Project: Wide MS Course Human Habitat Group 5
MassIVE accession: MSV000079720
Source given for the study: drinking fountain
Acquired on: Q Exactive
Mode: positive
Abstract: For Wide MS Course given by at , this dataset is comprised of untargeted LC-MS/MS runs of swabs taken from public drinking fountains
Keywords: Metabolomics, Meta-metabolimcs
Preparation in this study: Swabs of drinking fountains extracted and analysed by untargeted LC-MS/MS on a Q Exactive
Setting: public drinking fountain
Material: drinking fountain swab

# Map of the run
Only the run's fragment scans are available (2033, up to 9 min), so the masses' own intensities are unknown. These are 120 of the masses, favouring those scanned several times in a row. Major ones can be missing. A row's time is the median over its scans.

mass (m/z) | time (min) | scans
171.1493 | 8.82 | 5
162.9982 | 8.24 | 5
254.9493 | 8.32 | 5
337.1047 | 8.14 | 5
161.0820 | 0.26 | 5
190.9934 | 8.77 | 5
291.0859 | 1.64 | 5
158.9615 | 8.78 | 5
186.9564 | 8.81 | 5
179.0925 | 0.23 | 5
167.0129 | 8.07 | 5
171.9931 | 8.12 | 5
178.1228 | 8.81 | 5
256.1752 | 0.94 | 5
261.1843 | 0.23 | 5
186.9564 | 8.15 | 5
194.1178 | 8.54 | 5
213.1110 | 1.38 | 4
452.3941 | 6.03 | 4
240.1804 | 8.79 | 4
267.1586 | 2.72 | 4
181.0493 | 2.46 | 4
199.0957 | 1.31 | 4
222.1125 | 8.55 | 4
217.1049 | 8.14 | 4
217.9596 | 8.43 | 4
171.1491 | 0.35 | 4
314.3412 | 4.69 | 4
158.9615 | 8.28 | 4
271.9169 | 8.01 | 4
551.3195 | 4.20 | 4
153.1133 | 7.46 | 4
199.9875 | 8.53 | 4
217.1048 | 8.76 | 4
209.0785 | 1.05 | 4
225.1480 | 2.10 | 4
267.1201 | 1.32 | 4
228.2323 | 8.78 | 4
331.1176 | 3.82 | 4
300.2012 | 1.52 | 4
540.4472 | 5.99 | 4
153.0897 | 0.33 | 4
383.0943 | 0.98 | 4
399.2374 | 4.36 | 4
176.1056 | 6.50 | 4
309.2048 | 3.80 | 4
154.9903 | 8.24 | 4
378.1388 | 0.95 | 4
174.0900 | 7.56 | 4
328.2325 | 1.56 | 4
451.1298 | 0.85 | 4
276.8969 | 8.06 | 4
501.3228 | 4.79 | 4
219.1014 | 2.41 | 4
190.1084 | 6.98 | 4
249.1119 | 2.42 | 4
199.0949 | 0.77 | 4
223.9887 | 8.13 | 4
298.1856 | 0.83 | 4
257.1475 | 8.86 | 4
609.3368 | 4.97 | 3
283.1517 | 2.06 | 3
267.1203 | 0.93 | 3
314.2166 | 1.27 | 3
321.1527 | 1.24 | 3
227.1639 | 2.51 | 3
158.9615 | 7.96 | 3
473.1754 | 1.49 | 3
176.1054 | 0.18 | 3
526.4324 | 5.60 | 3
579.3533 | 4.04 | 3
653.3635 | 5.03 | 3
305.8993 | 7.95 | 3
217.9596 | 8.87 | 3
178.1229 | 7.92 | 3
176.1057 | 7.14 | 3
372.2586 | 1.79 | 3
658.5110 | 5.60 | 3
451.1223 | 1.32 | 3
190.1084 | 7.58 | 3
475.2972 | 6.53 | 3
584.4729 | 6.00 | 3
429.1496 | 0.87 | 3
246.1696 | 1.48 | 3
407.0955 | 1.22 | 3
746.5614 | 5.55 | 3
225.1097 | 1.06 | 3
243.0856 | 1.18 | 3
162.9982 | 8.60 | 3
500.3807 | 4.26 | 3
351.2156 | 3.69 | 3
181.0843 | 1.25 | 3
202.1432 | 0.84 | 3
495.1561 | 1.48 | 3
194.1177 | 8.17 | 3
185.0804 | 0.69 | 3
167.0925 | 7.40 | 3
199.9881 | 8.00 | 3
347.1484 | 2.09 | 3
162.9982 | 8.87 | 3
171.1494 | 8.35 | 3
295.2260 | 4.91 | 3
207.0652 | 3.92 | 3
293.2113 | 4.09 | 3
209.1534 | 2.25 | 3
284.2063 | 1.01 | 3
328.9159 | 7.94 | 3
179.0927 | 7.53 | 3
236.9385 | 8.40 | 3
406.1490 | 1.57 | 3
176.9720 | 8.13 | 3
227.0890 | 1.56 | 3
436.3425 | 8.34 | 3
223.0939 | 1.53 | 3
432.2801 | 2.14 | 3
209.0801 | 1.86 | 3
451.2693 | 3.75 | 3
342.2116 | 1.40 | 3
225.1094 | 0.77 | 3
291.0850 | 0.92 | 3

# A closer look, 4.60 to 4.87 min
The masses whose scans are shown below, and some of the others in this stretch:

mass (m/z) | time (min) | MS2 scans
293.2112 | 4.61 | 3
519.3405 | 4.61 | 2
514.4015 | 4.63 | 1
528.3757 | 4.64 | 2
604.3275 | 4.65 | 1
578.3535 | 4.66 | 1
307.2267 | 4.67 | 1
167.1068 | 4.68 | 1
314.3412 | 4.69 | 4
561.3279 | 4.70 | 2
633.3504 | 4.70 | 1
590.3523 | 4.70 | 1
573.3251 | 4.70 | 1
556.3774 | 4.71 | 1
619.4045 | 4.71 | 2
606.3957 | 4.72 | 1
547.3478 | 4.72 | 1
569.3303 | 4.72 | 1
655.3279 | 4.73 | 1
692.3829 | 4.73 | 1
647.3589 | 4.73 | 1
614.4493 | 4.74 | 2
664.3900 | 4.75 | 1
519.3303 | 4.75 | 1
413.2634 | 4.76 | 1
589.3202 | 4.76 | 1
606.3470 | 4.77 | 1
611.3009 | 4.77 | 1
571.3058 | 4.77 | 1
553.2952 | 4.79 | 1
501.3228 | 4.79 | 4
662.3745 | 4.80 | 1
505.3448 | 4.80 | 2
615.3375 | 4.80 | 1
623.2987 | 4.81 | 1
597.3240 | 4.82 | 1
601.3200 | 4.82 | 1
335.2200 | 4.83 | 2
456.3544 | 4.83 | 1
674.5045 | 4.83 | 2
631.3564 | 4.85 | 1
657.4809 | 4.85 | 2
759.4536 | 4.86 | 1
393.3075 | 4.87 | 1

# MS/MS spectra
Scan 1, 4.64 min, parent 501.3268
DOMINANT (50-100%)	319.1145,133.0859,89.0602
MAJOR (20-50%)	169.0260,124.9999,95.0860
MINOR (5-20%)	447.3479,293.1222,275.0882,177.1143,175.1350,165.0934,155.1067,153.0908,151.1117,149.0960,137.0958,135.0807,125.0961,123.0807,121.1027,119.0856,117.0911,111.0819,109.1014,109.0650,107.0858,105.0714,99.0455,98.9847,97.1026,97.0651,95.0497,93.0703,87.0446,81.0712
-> Fragments with one fitting formula: 155.1067 C9H15O2+, 151.1117 C10H15O+, 149.0960 C10H13O+, 135.0807 C9H11O+, 125.0961 C8H13O+, 123.0807 C8H11O+, 119.0856 C9H11+, 117.0911 C6H13O2+, 109.1014 C8H13+, 109.0650 C7H9O+, 107.0858 C8H11+, 97.0651 C6H9O+, 95.0860 C7H11+, 95.0497 C6H7O+, 93.0703 C7H9+, 89.0602 C4H9O2+, 87.0446 C4H7O2+. Commonly read as 89.0602 (polyethylene glycol unit), though other structures fit.

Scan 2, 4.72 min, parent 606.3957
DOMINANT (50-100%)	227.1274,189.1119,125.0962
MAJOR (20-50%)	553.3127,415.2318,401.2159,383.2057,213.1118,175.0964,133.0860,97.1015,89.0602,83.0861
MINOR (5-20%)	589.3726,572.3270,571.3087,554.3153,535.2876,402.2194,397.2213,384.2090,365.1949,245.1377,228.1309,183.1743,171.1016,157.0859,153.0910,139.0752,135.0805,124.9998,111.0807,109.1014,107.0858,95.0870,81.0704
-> Fragments with one fitting formula: 171.1016 C9H15O3+, 157.0859 C8H13O3+, 135.0805 C9H11O+, 125.0962 C8H13O+, 111.0807 C7H11O+, 109.1014 C8H13+, 107.0858 C8H11+, 97.1015 C7H13+, 89.0602 C4H9O2+, 83.0861 C6H11+, 81.0704 C6H9+. Commonly read as 89.0602 (polyethylene glycol unit), though other structures fit.

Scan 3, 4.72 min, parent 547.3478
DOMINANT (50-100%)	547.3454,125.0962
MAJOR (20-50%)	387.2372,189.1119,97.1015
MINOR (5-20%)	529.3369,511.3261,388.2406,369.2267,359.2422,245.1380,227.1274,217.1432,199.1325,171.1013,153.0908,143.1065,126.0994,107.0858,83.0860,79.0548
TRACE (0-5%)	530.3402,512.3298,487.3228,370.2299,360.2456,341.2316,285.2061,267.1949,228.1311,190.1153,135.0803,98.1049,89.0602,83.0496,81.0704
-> Likely formula C28H50O10 ([M+H]+, ion C28H51O10+).
Assigned peaks: 547.3454 C28H51O10+ (precursor); 529.3369 C28H49O9+; 511.3261 C28H47O8+; 387.2372 C20H35O7+; 369.2267 C20H33O6+; 359.2422 C19H35O6+; 341.2316 C19H33O5+; 285.2061 C16H29O4+; 267.1949 C16H27O3+; 245.1380 C12H21O5+; 227.1274 C12H19O4+; 217.1432 C11H21O4+; 199.1325 C11H19O3+; 189.1119 C9H17O4+; 171.1013 C9H15O3+; 153.0908 C9H13O2+; 143.1065 C8H15O2+; 135.0803 C9H11O+; 125.0962 C8H13O+; 107.0858 C8H11+; 97.1015 C7H13+; 89.0602 C4H9O2+; 83.0860 C6H11+; 81.0704 C6H9+; 79.0548 C6H7+

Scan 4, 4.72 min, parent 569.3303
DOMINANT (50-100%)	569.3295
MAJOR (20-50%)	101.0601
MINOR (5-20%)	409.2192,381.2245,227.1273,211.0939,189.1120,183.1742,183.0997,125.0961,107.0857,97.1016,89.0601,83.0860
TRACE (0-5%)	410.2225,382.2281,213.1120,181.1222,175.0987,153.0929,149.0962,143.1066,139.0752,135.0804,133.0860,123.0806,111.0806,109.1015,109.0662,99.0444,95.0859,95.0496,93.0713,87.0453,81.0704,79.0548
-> Appears at about the same time as scan 3, and together they fit one molecule, C28H50O10, as [M+H]+ there and [M+Na]+ here. So this ion is probably C28H50NaO10+.
Assigned peaks: 569.3295 C28H50NaO10+ (precursor); 409.2192 C20H34NaO7+; 381.2245 C19H34NaO6+; 227.1273 C12H19O4+; 213.1120 C11H17O4+; 211.0939 C9H16NaO4+; 189.1120 C9H17O4+; 183.1742 C12H23O+; 183.0997 C8H16NaO3+; 181.1222 C11H17O2+; 149.0962 C10H13O+; 143.1066 C8H15O2+; 139.0752 C8H11O2+; 135.0804 C9H11O+; 125.0961 C8H13O+; 123.0806 C8H11O+; 111.0806 C7H11O+; 109.1015 C8H13+; 107.0857 C8H11+; 101.0601 C5H9O2+; 99.0444 C5H7O2+; 97.1016 C7H13+; 95.0859 C7H11+; 95.0496 C6H7O+; 89.0601 C4H9O2+; 83.0860 C6H11+; 81.0704 C6H9+; 79.0548 C6H7+

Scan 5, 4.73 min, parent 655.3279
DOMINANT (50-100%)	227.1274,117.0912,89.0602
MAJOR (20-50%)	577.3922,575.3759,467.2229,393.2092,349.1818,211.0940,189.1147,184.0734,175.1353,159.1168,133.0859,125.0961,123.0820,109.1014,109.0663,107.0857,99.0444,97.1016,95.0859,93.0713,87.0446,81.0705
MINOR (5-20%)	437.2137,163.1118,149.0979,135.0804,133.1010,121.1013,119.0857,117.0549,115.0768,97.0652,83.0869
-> Ion formula probably C31H52NaO13+.
Assigned peaks: 467.2229 C22H36NaO9+; 437.2137 C21H34NaO8+; 393.2092 C16H34NaO9+; 349.1818 C14H30NaO8+; 227.1274 C12H19O4+; 211.0940 C9H16NaO4+; 163.1118 C11H15O+; 159.1168 C12H15+; 135.0804 C9H11O+; 125.0961 C8H13O+; 121.1013 C9H13+; 119.0857 C9H11+; 117.0912 C6H13O2+; 117.0549 C5H9O3+; 109.1014 C8H13+; 107.0857 C8H11+; 99.0444 C5H7O2+; 97.1016 C7H13+; 97.0652 C6H9O+; 95.0859 C7H11+; 89.0602 C4H9O2+; 87.0446 C4H7O2+; 81.0705 C6H9+

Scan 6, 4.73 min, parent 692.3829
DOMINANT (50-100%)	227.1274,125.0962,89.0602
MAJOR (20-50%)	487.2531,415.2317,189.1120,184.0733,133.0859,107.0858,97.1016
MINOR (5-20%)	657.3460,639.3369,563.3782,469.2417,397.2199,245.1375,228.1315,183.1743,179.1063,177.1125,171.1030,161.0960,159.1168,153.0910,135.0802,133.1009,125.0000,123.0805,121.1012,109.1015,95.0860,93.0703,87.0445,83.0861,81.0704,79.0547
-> Candidate ion formulas, none certain: C33H58NO14+ 0.53. The first would be C33H54O14 as [M+NH4]+. If C33H58NO14+: assigned product ions: 657.3460 C33H53O13+, 639.3369 C33H51O12+, 563.3782 C29H55O10+, 487.2531 C24H39O10+, 469.2417 C24H37O9+, 415.2317 C21H35O8+, 245.1375 C12H21O5+, 227.1274 C12H19O4+, 189.1120 C9H17O4+, 183.1743 C12H23O+, 179.1063 C11H15O2+, 177.1125 C8H17O4+, 161.0960 C11H13O+, 159.1168 C12H15+, 153.0910 C9H13O2+, 135.0802 C9H11O+, 125.0962 C8H13O+, 123.0805 C8H11O+, 121.1012 C9H13+, 109.1015 C8H13+, 107.0858 C8H11+, 97.1016 C7H13+, 95.0860 C7H11+, 93.0703 C7H9+, 89.0602 C4H9O2+, 87.0445 C4H7O2+, 83.0861 C6H11+, 81.0704 C6H9+, 79.0547 C6H7+. Neutral losses: H2O + NH3 to 657.3460.

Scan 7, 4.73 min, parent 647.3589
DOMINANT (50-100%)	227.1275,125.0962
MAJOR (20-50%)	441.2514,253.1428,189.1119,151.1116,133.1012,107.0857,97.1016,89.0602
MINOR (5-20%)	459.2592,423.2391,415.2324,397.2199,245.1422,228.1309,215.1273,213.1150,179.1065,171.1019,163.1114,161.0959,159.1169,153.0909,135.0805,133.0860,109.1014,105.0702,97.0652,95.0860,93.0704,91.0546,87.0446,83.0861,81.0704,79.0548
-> Fragments with one fitting formula: 171.1019 C9H15O3+, 159.1169 C12H15+, 151.1116 C10H15O+, 135.0805 C9H11O+, 125.0962 C8H13O+, 109.1014 C8H13+, 107.0857 C8H11+, 105.0702 C8H9+, 97.1016 C7H13+, 97.0652 C6H9O+, 95.0860 C7H11+, 93.0704 C7H9+, 91.0546 C7H7+, 89.0602 C4H9O2+, 87.0446 C4H7O2+, 83.0861 C6H11+, 81.0704 C6H9+, 79.0548 C6H7+. Commonly read as 89.0602 (polyethylene glycol unit), though other structures fit.

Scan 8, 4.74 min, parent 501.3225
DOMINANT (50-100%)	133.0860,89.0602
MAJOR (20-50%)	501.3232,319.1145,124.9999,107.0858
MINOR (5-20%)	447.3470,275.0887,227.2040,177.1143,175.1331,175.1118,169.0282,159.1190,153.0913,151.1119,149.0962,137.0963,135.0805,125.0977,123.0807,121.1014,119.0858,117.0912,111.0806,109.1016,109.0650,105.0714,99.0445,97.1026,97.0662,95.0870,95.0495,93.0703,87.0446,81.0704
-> Fragments with one fitting formula: 153.0913 C9H13O2+, 151.1119 C10H15O+, 149.0962 C10H13O+, 137.0963 C9H13O+, 135.0805 C9H11O+, 123.0807 C8H11O+, 121.1014 C9H13+, 119.0858 C9H11+, 117.0912 C6H13O2+, 111.0806 C7H11O+, 109.1016 C8H13+, 109.0650 C7H9O+, 107.0858 C8H11+, 99.0445 C5H7O2+, 95.0495 C6H7O+, 93.0703 C7H9+, 89.0602 C4H9O2+, 87.0446 C4H7O2+, 81.0704 C6H9+. Commonly read as 89.0602 (polyethylene glycol unit), though other structures fit.

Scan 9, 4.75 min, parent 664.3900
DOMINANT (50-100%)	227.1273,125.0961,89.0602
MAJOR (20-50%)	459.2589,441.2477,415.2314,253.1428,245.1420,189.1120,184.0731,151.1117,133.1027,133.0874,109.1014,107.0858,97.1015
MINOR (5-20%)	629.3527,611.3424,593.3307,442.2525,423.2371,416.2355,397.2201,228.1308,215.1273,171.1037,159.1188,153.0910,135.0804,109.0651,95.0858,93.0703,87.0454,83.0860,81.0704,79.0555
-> Neutral losses: H2O + NH3 to 629.3527. Fragments with one fitting formula: 151.1117 C10H15O+, 135.0804 C9H11O+, 125.0961 C8H13O+, 109.1014 C8H13+, 109.0651 C7H9O+, 107.0858 C8H11+, 97.1015 C7H13+, 95.0858 C7H11+, 93.0703 C7H9+, 89.0602 C4H9O2+, 83.0860 C6H11+, 81.0704 C6H9+. Commonly read as 89.0602 (polyethylene glycol unit), though other structures fit.

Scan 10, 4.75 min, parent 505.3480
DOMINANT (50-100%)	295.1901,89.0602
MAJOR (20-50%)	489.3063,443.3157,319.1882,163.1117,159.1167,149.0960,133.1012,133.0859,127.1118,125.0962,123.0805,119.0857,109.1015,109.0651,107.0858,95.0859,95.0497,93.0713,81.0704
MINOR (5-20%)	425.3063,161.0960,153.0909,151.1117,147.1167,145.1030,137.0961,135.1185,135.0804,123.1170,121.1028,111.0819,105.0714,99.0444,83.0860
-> Candidate ion formulas, none certain: C28H50NaO6+ 0.11. Fragments with one fitting formula: 163.1117 C11H15O+, 159.1167 C12H15+, 151.1117 C10H15O+, 149.0960 C10H13O+, 147.1167 C11H15+, 137.0961 C9H13O+, 135.0804 C9H11O+, 127.1118 C8H15O+, 125.0962 C8H13O+, 123.1170 C9H15+, 123.0805 C8H11O+, 119.0857 C9H11+, 109.1015 C8H13+, 109.0651 C7H9O+, 107.0858 C8H11+, 99.0444 C5H7O2+, 95.0859 C7H11+, 95.0497 C6H7O+, 89.0602 C4H9O2+, 83.0860 C6H11+, 81.0704 C6H9+. Commonly read as 89.0602 (polyethylene glycol unit), though other structures fit.

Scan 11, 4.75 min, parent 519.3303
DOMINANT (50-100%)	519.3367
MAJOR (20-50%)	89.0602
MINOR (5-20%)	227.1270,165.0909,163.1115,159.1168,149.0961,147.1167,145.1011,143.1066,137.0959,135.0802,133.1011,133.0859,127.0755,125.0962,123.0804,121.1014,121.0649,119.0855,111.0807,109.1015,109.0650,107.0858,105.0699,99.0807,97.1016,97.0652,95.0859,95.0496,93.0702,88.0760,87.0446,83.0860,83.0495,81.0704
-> Fragments with one fitting formula: 159.1168 C12H15+, 149.0961 C10H13O+, 147.1167 C11H15+, 145.1011 C11H13+, 143.1066 C8H15O2+, 137.0959 C9H13O+, 127.0755 C7H11O2+, 125.0962 C8H13O+, 123.0804 C8H11O+, 121.1014 C9H13+, 121.0649 C8H9O+, 119.0855 C9H11+, 111.0807 C7H11O+, 109.1015 C8H13+, 109.0650 C7H9O+, 107.0858 C8H11+, 105.0699 C8H9+, 99.0807 C6H11O+, 97.1016 C7H13+, 97.0652 C6H9O+, 95.0859 C7H11+, 95.0496 C6H7O+, 93.0702 C7H9+, 89.0602 C4H9O2+, 88.0760 C4H10NO+, 87.0446 C4H7O2+, 83.0860 C6H11+, 83.0495 C5H7O+, 81.0704 C6H9+. Commonly read as 89.0602 (polyethylene glycol unit), though other structures fit.

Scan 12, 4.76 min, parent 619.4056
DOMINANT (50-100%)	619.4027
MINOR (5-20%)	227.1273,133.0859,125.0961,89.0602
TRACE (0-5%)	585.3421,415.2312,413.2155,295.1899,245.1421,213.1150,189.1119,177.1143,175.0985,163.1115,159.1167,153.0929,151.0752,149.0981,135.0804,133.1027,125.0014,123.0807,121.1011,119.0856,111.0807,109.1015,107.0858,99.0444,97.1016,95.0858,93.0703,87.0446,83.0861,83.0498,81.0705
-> Candidate ion formulas, none certain: C32H59O11+ 0.64; C33H55N4O7+ 0.17. The first would be C32H58O11 as [M+H]+. If C32H59O11+: assigned ions: 415.2312 C21H35O8+, 295.1899 C17H27O4+, 227.1273 C12H19O4+, 189.1119 C9H17O4+, 163.1115 C11H15O+, 159.1167 C12H15+, 151.0752 C9H11O2+, 135.0804 C9H11O+, 125.0961 C8H13O+, 123.0807 C8H11O+, 121.1011 C9H13+, 119.0856 C9H11+, 111.0807 C7H11O+, 109.1015 C8H13+, 107.0858 C8H11+, 99.0444 C5H7O2+, 97.1016 C7H13+, 95.0858 C7H11+, 93.0703 C7H9+, 89.0602 C4H9O2+, 87.0446 C4H7O2+, 83.0861 C6H11+, 83.0498 C5H7O+, 81.0705 C6H9+.

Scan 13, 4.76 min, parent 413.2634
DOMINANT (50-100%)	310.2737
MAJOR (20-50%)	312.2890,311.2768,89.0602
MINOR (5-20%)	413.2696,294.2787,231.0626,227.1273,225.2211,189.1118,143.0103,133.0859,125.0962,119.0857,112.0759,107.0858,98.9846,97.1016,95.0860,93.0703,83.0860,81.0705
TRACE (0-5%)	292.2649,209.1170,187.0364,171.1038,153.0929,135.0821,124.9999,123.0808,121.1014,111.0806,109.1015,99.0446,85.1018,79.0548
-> Fragments with one fitting formula: 125.0962 C8H13O+, 119.0857 C9H11+, 112.0759 C6H10NO+, 107.0858 C8H11+, 97.1016 C7H13+, 95.0860 C7H11+, 93.0703 C7H9+, 89.0602 C4H9O2+, 83.0860 C6H11+, 81.0705 C6H9+. Commonly read as 89.0602 (polyethylene glycol unit), though other structures fit.

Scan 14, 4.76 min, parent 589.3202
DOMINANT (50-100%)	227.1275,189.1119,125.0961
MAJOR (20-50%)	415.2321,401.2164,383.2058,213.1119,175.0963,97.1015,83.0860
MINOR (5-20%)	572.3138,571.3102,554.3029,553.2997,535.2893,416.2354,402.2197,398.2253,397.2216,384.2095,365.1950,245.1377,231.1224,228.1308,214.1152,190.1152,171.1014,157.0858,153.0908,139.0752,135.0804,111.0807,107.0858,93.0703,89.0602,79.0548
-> Ion formula probably C29H49O12+.
Assigned peaks: 571.3102 C29H47O11+; 553.2997 C29H45O10+; 535.2893 C29H43O9+; 415.2321 C21H35O8+; 401.2164 C20H33O8+; 397.2216 C21H33O7+; 383.2058 C20H31O7+; 365.1950 C20H29O6+; 245.1377 C12H21O5+; 231.1224 C11H19O5+; 227.1275 C12H19O4+; 213.1119 C11H17O4+; 189.1119 C9H17O4+; 175.0963 C8H15O4+; 171.1014 C9H15O3+; 157.0858 C8H13O3+; 153.0908 C9H13O2+; 139.0752 C8H11O2+; 135.0804 C9H11O+; 125.0961 C8H13O+; 111.0807 C7H11O+; 107.0858 C8H11+; 97.1015 C7H13+; 93.0703 C7H9+; 89.0602 C4H9O2+; 83.0860 C6H11+; 79.0548 C6H7+

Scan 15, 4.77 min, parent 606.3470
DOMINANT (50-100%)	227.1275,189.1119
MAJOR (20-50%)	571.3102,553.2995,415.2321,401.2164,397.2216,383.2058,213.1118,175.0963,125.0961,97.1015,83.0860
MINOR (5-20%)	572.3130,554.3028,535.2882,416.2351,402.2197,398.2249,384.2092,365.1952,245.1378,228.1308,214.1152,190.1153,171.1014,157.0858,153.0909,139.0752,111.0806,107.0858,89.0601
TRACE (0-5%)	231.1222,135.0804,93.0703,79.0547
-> Ion formula probably C29H52NO12+.
Assigned peaks: 571.3102 C29H47O11+; 553.2995 C29H45O10+; 535.2882 C29H43O9+; 415.2321 C21H35O8+; 401.2164 C20H33O8+; 397.2216 C21H33O7+; 383.2058 C20H31O7+; 245.1378 C12H21O5+; 231.1222 C11H19O5+; 227.1275 C12H19O4+; 213.1118 C11H17O4+; 189.1119 C9H17O4+; 175.0963 C8H15O4+; 171.1014 C9H15O3+; 157.0858 C8H13O3+; 153.0909 C9H13O2+; 139.0752 C8H11O2+; 135.0804 C9H11O+; 125.0961 C8H13O+; 111.0806 C7H11O+; 107.0858 C8H11+; 97.1015 C7H13+; 93.0703 C7H9+; 89.0601 C4H9O2+; 83.0860 C6H11+; 79.0547 C6H7+

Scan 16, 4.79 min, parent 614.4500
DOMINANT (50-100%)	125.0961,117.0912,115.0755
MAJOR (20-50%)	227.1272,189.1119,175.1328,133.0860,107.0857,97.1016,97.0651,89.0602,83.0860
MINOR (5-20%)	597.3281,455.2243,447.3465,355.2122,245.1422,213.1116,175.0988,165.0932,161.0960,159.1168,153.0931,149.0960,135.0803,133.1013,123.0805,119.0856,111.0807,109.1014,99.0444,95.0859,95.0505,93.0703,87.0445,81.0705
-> Ion formula probably C30H64NO11+. This scan alone may not settle the call.
Assigned peaks: 245.1422 C15H19NO2+•; 227.1272 C12H19O4+; 213.1116 C11H17O4+; 189.1119 C9H17O4+; 175.1328 C9H19O3+; 175.0988 C11H13NO+•; 161.0960 C11H13O+; 159.1168 C12H15+; 149.0960 C10H13O+; 135.0803 C9H11O+; 125.0961 C8H13O+; 123.0805 C8H11O+; 119.0856 C9H11+; 117.0912 C6H13O2+; 115.0755 C6H11O2+; 111.0807 C7H11O+; 109.1014 C8H13+; 107.0857 C8H11+; 99.0444 C5H7O2+; 97.1016 C7H13+; 97.0651 C6H9O+; 95.0859 C7H11+; 93.0703 C7H9+; 89.0602 C4H9O2+; 87.0445 C4H7O2+; 83.0860 C6H11+; 81.0705 C6H9+

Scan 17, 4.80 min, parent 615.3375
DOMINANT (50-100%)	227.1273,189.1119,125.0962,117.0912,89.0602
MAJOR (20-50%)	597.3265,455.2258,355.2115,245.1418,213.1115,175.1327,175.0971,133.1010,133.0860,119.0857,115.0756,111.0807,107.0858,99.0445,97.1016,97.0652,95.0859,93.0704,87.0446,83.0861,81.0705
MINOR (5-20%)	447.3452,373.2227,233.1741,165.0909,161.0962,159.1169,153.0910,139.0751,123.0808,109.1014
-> Candidate ion formulas, none certain: C31H51O12+ 0.80. The first would be C31H50O12 as [M+H]+. If C31H51O12+: fragment formulas: 597.3265 C31H49O11+, 455.2258 C23H35O9+, 447.3452 C28H47O4+, 373.2227 C19H33O7+, 355.2115 C19H31O6+, 233.1741 C12H25O4+, 227.1273 C12H19O4+, 213.1115 C11H17O4+, 189.1119 C9H17O4+, 175.1327 C9H19O3+, 175.0971 C8H15O4+, 165.0909 C10H13O2+, 161.0962 C11H13O+, 159.1169 C12H15+, 153.0910 C9H13O2+, 139.0751 C8H11O2+, 125.0962 C8H13O+, 123.0808 C8H11O+, 119.0857 C9H11+, 117.0912 C6H13O2+, 115.0756 C6H11O2+, 111.0807 C7H11O+, 109.1014 C8H13+, 107.0858 C8H11+, 99.0445 C5H7O2+, 97.1016 C7H13+, 97.0652 C6H9O+, 95.0859 C7H11+, 93.0704 C7H9+, 89.0602 C4H9O2+, 87.0446 C4H7O2+, 83.0861 C6H11+, 81.0705 C6H9+. Neutral losses: H2O to 597.3265.

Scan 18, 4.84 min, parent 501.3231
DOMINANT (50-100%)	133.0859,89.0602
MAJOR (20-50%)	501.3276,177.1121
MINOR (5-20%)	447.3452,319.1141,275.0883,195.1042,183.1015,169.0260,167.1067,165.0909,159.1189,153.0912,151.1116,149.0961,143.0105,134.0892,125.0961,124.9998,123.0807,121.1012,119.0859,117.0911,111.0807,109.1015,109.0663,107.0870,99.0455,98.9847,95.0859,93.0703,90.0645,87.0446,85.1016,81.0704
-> Fragments with one fitting formula: 151.1116 C10H15O+, 149.0961 C10H13O+, 125.0961 C8H13O+, 123.0807 C8H11O+, 121.1012 C9H13+, 119.0859 C9H11+, 117.0911 C6H13O2+, 111.0807 C7H11O+, 109.1015 C8H13+, 95.0859 C7H11+, 93.0703 C7H9+, 89.0602 C4H9O2+, 87.0446 C4H7O2+, 85.1016 C6H13+, 81.0704 C6H9+. Commonly read as 89.0602 (polyethylene glycol unit), though other structures fit.

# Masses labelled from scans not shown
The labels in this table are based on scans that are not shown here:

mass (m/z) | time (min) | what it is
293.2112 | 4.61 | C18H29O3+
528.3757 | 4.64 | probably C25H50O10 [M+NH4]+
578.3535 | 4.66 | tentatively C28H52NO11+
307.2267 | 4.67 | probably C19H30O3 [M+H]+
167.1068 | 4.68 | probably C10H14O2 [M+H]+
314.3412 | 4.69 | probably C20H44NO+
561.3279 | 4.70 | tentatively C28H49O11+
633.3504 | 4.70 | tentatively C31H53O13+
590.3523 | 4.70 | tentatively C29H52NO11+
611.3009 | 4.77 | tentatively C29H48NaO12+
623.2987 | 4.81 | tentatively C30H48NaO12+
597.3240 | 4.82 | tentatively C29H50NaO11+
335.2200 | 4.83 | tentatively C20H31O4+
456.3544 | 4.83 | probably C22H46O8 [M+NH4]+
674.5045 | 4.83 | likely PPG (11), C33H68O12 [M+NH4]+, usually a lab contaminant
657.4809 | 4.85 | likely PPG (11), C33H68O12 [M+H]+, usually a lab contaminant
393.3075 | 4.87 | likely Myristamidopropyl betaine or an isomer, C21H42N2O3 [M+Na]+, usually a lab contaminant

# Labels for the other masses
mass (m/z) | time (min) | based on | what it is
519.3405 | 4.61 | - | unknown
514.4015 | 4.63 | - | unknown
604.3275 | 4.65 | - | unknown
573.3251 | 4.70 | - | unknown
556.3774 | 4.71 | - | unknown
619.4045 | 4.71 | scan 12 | unknown
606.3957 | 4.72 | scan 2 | unknown
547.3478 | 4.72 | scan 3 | probably C28H50O10 [M+H]+
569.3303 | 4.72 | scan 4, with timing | probably [M+Na]+ of the molecule that gives 547.3478 (C28H50O10)
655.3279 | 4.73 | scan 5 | tentatively C31H52NaO13+
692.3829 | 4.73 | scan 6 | unknown
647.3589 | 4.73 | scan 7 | unknown
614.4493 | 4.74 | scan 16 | tentatively C30H64NO11+
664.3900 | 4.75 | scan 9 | unknown
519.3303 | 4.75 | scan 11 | unknown
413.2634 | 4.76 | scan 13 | unknown
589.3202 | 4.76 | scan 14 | tentatively C29H49O12+
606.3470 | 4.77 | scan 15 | tentatively C29H52NO12+
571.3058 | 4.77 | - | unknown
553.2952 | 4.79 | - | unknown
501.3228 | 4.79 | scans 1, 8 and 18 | unknown
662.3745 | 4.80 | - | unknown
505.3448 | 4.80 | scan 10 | unknown
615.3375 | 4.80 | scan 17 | unknown
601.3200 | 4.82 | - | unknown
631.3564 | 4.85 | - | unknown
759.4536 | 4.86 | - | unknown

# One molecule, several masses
- At 4.72 min, 2 masses probably come from one molecule, C28H50O10: 547.3478 [M+H]+ and 569.3303 [M+Na]+.